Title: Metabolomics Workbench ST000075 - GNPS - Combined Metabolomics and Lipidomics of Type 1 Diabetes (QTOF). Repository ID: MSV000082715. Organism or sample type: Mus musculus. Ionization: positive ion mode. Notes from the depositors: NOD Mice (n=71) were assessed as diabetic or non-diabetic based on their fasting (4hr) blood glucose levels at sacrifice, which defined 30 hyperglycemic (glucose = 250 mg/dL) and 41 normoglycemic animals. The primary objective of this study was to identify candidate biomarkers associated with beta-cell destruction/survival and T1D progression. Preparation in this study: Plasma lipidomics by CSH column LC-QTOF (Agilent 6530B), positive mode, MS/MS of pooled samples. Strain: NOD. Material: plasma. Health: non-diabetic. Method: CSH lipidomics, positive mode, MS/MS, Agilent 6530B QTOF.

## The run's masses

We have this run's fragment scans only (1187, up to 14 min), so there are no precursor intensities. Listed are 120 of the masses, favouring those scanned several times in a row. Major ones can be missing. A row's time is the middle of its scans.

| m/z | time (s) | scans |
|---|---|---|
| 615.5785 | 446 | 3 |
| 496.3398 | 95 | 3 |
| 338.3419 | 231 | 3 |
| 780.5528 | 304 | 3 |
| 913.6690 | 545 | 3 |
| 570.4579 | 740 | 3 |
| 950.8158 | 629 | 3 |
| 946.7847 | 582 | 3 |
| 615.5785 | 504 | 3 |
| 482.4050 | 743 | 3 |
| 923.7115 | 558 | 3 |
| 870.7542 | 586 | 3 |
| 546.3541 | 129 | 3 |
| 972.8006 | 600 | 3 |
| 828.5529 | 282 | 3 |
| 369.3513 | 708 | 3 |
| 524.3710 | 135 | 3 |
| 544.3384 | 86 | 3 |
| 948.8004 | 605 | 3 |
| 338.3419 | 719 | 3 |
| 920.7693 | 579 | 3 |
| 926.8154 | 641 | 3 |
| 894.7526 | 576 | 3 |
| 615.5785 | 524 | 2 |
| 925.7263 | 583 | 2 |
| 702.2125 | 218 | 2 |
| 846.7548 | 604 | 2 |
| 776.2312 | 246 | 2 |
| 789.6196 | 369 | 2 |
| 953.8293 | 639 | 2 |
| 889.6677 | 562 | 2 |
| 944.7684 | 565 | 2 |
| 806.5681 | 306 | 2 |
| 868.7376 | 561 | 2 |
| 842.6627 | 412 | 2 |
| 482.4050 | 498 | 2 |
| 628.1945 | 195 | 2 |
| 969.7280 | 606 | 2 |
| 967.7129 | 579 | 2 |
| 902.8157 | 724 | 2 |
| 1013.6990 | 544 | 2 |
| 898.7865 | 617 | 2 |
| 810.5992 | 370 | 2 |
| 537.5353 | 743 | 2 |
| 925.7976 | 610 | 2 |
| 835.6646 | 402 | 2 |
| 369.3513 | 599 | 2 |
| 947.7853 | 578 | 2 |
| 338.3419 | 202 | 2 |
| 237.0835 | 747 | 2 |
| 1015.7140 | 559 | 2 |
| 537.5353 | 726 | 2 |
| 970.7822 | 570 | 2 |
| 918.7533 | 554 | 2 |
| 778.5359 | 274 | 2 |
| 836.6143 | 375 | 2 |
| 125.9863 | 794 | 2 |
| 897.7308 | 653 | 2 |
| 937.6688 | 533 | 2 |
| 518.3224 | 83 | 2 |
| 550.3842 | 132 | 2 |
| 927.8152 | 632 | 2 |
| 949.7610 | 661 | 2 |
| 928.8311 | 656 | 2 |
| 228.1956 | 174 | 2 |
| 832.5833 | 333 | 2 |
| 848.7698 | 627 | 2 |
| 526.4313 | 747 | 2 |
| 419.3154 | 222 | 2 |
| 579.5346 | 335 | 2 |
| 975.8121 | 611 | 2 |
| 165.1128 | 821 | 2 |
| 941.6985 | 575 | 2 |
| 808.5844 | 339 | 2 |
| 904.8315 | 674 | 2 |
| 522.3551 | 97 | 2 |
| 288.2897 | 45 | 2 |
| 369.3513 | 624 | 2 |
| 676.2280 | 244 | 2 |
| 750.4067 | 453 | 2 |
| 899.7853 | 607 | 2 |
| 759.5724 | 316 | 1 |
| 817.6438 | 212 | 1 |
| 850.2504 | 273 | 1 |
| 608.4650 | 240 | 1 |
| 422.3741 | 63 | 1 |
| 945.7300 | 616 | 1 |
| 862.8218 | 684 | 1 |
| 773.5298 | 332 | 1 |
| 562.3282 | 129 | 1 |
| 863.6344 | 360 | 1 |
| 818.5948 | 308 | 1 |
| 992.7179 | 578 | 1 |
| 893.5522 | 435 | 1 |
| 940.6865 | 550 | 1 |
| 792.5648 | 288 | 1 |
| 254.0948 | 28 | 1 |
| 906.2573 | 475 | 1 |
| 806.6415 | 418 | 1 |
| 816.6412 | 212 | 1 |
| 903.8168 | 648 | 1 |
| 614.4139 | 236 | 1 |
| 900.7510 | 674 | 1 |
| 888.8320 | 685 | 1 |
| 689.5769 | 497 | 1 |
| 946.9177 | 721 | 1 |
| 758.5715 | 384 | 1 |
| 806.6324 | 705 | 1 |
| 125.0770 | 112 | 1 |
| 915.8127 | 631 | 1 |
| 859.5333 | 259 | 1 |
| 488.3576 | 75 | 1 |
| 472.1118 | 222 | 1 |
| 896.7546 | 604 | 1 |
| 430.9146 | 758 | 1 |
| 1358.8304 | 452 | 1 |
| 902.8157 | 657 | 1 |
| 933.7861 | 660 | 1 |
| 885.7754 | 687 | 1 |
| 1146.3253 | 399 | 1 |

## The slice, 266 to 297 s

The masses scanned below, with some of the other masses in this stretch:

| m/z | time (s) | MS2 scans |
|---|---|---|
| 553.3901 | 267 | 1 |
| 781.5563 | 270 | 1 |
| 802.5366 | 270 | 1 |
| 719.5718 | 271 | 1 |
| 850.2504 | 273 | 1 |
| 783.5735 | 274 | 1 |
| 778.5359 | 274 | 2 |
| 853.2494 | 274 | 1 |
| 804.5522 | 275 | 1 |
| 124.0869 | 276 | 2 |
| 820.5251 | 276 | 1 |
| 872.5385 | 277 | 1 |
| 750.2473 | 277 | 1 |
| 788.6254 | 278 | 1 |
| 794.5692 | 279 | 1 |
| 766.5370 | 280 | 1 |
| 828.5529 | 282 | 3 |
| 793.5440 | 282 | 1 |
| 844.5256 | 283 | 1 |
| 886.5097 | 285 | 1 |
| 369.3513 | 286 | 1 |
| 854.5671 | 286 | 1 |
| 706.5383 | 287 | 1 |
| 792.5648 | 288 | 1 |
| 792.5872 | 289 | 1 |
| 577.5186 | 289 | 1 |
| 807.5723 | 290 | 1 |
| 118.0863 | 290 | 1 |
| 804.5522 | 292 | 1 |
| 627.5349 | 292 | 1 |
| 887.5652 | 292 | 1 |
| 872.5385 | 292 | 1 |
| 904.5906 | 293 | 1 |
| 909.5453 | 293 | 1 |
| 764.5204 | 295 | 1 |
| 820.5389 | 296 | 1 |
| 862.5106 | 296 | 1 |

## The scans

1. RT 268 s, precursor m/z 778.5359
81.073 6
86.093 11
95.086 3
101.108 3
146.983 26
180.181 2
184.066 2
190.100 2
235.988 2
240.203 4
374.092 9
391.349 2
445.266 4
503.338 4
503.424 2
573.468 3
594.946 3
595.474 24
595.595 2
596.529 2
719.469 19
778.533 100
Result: Ion formula probably C42H78NNaO8P+.

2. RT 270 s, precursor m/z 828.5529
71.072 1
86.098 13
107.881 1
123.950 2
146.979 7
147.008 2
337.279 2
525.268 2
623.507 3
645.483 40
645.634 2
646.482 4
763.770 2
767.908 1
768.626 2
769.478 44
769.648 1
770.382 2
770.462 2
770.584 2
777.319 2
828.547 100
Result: Likely formula C46H80NO8P ([M+Na]+, ion C46H80NNaO8P+). Confidence 0.85.
Peak formulas, by exact mass:
- m/z 769.478 C43H71NaO8P+ (C3H9N lost)
- m/z 828.547 C46H80NNaO8P+ (precursor)

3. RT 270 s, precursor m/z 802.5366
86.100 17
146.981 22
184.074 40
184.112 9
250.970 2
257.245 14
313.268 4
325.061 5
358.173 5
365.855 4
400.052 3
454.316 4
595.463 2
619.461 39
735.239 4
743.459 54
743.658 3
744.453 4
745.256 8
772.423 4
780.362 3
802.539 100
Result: Likely formula C44H78NO8P ([M+Na]+, ion C44H78NNaO8P+). Confidence 0.90.
Peak formulas, by exact mass:
- m/z 146.981 C2H5NaO4P+
- m/z 184.112 C13H14N+
- m/z 743.459 C41H69NaO8P+ (C3H9N lost)
- m/z 744.453 C40H68NNaO8P+ (C4H10 lost)
- m/z 802.539 C44H78NNaO8P+ (precursor)

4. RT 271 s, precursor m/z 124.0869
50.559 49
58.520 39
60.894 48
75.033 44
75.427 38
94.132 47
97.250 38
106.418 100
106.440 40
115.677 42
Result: Likely formula C6H9N3 ([M+H]+, ion C6H10N3+). Some main peaks are unassigned, so the spectrum may be mixed.

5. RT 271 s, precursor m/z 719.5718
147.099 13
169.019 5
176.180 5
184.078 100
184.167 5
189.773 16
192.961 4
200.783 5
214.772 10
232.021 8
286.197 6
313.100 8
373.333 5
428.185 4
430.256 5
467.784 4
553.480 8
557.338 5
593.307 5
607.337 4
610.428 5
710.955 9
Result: Ion formula probably C39H80N2O7P+. Some main peaks are unassigned, so the spectrum may be mixed.

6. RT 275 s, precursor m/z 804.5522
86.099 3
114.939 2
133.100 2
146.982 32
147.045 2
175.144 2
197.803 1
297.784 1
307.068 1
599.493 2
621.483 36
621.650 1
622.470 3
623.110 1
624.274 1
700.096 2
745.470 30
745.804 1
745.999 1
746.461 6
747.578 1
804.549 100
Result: Ion formula probably C46H79NO8P+. A better scan would help confirm this.

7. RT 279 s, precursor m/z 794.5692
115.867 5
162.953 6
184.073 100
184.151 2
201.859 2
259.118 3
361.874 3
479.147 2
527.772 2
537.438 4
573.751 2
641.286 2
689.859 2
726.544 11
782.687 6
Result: Ion formula probably C45H81NO8P+. Confidence 0.82. Class: Glycerophospholipids.
Peak formulas, by exact mass:
- m/z 184.073 C5H15NO4P+
- m/z 726.544 C41H77NO7P+ (C4H4O lost)

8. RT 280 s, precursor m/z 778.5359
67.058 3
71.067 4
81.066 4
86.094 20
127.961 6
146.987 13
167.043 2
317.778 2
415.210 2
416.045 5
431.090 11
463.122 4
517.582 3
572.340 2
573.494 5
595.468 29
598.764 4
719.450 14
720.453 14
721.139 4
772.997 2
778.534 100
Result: Probably PC 34:3, C42H78NO8P, as [M+Na]+.

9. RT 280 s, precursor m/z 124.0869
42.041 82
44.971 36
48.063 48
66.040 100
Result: Likely formula C6H9N3 ([M+H]+, ion C6H10N3+). Some main peaks are unassigned, so the spectrum may be mixed.

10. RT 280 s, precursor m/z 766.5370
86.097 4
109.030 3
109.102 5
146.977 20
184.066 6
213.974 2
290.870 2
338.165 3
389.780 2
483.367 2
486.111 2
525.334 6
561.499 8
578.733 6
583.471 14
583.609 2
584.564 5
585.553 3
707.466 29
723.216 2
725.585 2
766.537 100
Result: Ion formula probably C41H78NNaO8P+.

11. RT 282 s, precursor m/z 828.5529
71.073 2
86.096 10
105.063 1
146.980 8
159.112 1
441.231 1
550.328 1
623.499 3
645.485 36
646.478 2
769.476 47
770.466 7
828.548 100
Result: Likely formula C46H80NO8P ([M+Na]+, ion C46H80NNaO8P+). Confidence 0.86.
Peak formulas, by exact mass:
- m/z 86.096 C5H12N+
- m/z 769.476 C43H71NaO8P+ (C3H9N lost)
- m/z 828.548 C46H80NNaO8P+ (precursor)

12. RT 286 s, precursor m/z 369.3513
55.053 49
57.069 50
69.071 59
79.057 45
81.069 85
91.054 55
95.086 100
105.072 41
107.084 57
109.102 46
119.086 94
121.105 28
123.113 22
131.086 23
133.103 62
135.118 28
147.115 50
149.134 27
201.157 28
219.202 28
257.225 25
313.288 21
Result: Composition C27H45+; not identified further.

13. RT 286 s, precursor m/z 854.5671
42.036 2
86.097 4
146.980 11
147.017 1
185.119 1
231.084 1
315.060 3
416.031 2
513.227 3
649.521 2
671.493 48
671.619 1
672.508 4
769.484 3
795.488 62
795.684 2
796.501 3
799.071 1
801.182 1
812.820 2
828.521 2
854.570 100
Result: Likely formula C48H82NO8P ([M+Na]+, ion C48H82NNaO8P+). Confidence 0.94.
Peak formulas, by exact mass:
- m/z 86.097 C5H12N+
- m/z 315.060 C11H17NaO7P+
- m/z 795.488 C45H73NaO8P+ (C3H9N lost)
- m/z 854.570 C48H82NNaO8P+ (precursor)

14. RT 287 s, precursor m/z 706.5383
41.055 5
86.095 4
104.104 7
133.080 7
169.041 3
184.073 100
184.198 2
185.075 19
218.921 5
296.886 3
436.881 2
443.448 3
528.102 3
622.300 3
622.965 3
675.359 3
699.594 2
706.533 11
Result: phosphatidylcholine; PC 30:0; C38H76NO8P; [M+H]+.
Peak formulas, by exact mass:
- m/z 184.073 C5H15NO4P+
- m/z 706.533 C38H77NO8P+ (precursor)

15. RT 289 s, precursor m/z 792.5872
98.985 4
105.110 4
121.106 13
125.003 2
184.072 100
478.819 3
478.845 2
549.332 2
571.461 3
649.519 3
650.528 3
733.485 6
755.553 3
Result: [M+H]+ of PC O-38:6, C46H82NO7P (rule-based lipid annotation). Sum composition; the individual chains are not resolved.
Peak formulas, by exact mass:
- m/z 184.072 C5H15NO4P+

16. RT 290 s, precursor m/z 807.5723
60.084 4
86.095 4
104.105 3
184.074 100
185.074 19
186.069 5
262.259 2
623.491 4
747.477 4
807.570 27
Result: Ion formula probably C44H82NNaO8P+. Confidence 0.83. Class: Glycerophospholipids. The selected precursor is its M+1 isotope peak.

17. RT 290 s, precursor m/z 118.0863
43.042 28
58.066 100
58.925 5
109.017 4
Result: Composition C5H12NO2+; not identified further.

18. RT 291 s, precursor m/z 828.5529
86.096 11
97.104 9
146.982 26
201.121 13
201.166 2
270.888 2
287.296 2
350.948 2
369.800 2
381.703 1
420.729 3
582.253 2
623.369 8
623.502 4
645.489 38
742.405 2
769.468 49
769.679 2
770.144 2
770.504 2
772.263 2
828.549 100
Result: Ion formula probably C46H80NNaO8P+. Confidence 0.88.
Peak formulas, by exact mass:
- m/z 86.096 C5H12N+
- m/z 146.982 C2H5NaO4P+
- m/z 645.489 C43H65O4+
- m/z 828.549 C46H80NNaO8P+ (precursor)

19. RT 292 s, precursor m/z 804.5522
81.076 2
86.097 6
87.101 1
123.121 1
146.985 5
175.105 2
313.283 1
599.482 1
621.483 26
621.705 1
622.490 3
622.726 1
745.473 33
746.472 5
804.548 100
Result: Ion formula probably C46H79NO8P+. A better scan would help confirm this. Confidence 0.74.
Peak formulas, by exact mass:
- m/z 86.097 C5H12N+
- m/z 146.985 C4H4O4P+
- m/z 621.483 C34H70O7P+ (C12H9NO lost)
- m/z 746.472 C42H69NO8P+ (C4H10 lost)
- m/z 804.548 C46H79NO8P+ (precursor)

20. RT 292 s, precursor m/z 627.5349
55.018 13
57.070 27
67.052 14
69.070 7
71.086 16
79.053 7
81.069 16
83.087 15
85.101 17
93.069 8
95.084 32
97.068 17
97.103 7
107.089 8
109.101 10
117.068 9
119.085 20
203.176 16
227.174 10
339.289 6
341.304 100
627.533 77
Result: Small ions: 119.085 C9H11+, 109.101 C8H13+, 93.069 C7H9+, 85.101 C6H13+, 69.070 C5H9+, 57.070 C4H9+, 55.018 C3H3O+. No confident formula. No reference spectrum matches.

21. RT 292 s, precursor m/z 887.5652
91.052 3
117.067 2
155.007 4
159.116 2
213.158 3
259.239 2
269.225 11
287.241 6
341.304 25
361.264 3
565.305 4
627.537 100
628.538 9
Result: Tentatively the lipid PI 38:4 (C47H83O13P, [M+H]+). Another ion of the same compound would help confirm this. Confidence 0.57.
Peak formulas, by exact mass:
- m/z 269.225 C20H29+
- m/z 341.304 C21H41O3+
- m/z 627.537 C41H71O4+

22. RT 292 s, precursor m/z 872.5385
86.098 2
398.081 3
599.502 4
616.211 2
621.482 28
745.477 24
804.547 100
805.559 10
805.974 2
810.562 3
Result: Ion formula probably C47H80NNaO10P+. Another ion of the same compound would help confirm this. Confidence 0.51.

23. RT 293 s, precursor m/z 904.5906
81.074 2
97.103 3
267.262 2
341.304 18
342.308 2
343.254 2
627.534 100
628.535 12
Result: Elutes with scan 21, and the two masses fit one molecule, C47H83O13P, as [M+H]+ there and [M+NH4]+ here. [M+NH4]+ of PI 38:4, C47H83O13P (rule-based lipid annotation).
Peak formulas, by exact mass:
- m/z 341.304 C21H41O3+
- m/z 627.534 C41H71O4+

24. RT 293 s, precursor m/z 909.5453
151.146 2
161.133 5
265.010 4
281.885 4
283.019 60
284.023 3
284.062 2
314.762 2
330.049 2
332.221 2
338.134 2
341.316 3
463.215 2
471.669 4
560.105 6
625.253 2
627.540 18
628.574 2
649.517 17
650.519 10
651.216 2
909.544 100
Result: Comes out with scan 23, and the two masses fit one molecule, C47H83O13P, as [M+NH4]+ there and [M+Na]+ here. That would make the ion C47H83NaO13P+.
Peak formulas, by exact mass:
- m/z 161.133 C12H17+
- m/z 283.019 C6H13NaO9P+
- m/z 909.544 C47H83NaO13P+ (precursor)

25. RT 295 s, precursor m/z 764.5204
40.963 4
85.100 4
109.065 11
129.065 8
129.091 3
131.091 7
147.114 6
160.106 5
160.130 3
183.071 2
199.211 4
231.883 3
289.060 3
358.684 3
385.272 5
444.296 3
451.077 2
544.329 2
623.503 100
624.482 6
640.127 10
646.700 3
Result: [M+H]+ of PE 38:6, C43H74NO8P (rule-based lipid annotation).
Peak formulas, by exact mass:
- m/z 109.065 C7H9O+
- m/z 623.503 C41H67O4+ (C2H8NO4P lost)

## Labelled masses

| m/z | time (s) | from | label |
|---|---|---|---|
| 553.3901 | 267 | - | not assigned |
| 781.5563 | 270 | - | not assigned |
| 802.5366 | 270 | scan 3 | probably C44H78NO8P [M+Na]+ |
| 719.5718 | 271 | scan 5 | tentatively C39H80N2O7P+ (the spectrum may be mixed) |
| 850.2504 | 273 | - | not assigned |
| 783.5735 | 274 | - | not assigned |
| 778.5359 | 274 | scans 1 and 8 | likely PC 34:3, C42H78NO8P [M+Na]+ |
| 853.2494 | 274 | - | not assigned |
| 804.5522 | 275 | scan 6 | tentatively C46H79NO8P+ |
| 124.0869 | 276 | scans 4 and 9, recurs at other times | probably C6H9N3 [M+H]+ (the spectrum may be mixed) (perhaps background, or a peak's tail) |
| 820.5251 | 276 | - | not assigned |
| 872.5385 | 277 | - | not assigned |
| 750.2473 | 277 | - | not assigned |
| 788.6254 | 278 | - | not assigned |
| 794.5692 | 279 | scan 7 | tentatively C45H81NO8P+ |
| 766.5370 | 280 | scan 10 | tentatively C41H78NNaO8P+ |
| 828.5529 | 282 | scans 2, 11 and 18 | probably C46H80NO8P [M+Na]+ |
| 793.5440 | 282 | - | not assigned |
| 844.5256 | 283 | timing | probably [M+K]+ of the molecule that gives 828.5529 (C46H80NO8P) |
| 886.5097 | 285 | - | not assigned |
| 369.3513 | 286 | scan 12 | probably C27H45+ |
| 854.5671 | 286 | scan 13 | probably C48H82NO8P [M+Na]+ |
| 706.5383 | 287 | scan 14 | PC 30:0, C38H76NO8P [M+H]+ |
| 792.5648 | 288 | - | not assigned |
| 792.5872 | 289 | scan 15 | PC O-38:6, C46H82NO7P [M+H]+ |
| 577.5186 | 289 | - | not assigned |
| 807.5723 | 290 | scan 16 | perhaps an isotope peak of C44H82NNaO8P+ |
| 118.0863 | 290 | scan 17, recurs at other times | probably C5H12NO2+ (perhaps background, or a peak's tail) |
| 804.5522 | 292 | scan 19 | tentatively C46H79NO8P+ |
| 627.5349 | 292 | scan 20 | not assigned |
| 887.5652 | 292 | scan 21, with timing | probably [M+H]+ of the molecule that gives 904.5906 (PI 38:4) |
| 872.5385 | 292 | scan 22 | tentatively C47H80NNaO10P+ |
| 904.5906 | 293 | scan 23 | PI 38:4, C47H83O13P [M+NH4]+ |
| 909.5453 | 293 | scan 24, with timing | probably [M+Na]+ of the molecule that gives 904.5906 (PI 38:4) |
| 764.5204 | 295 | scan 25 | PE 38:6, C43H74NO8P [M+H]+ |
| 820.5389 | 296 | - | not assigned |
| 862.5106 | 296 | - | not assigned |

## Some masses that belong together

- At 282 s, 2 masses probably come from one molecule, C46H80NO8P: 828.5529 [M+Na]+ and 844.5256 [M+K]+.
- At 293 s, 3 masses probably come from one molecule, PI 38:4 (C47H83O13P): 904.5906 [M+NH4]+, 887.5652 [M+H]+ and 909.5453 [M+Na]+.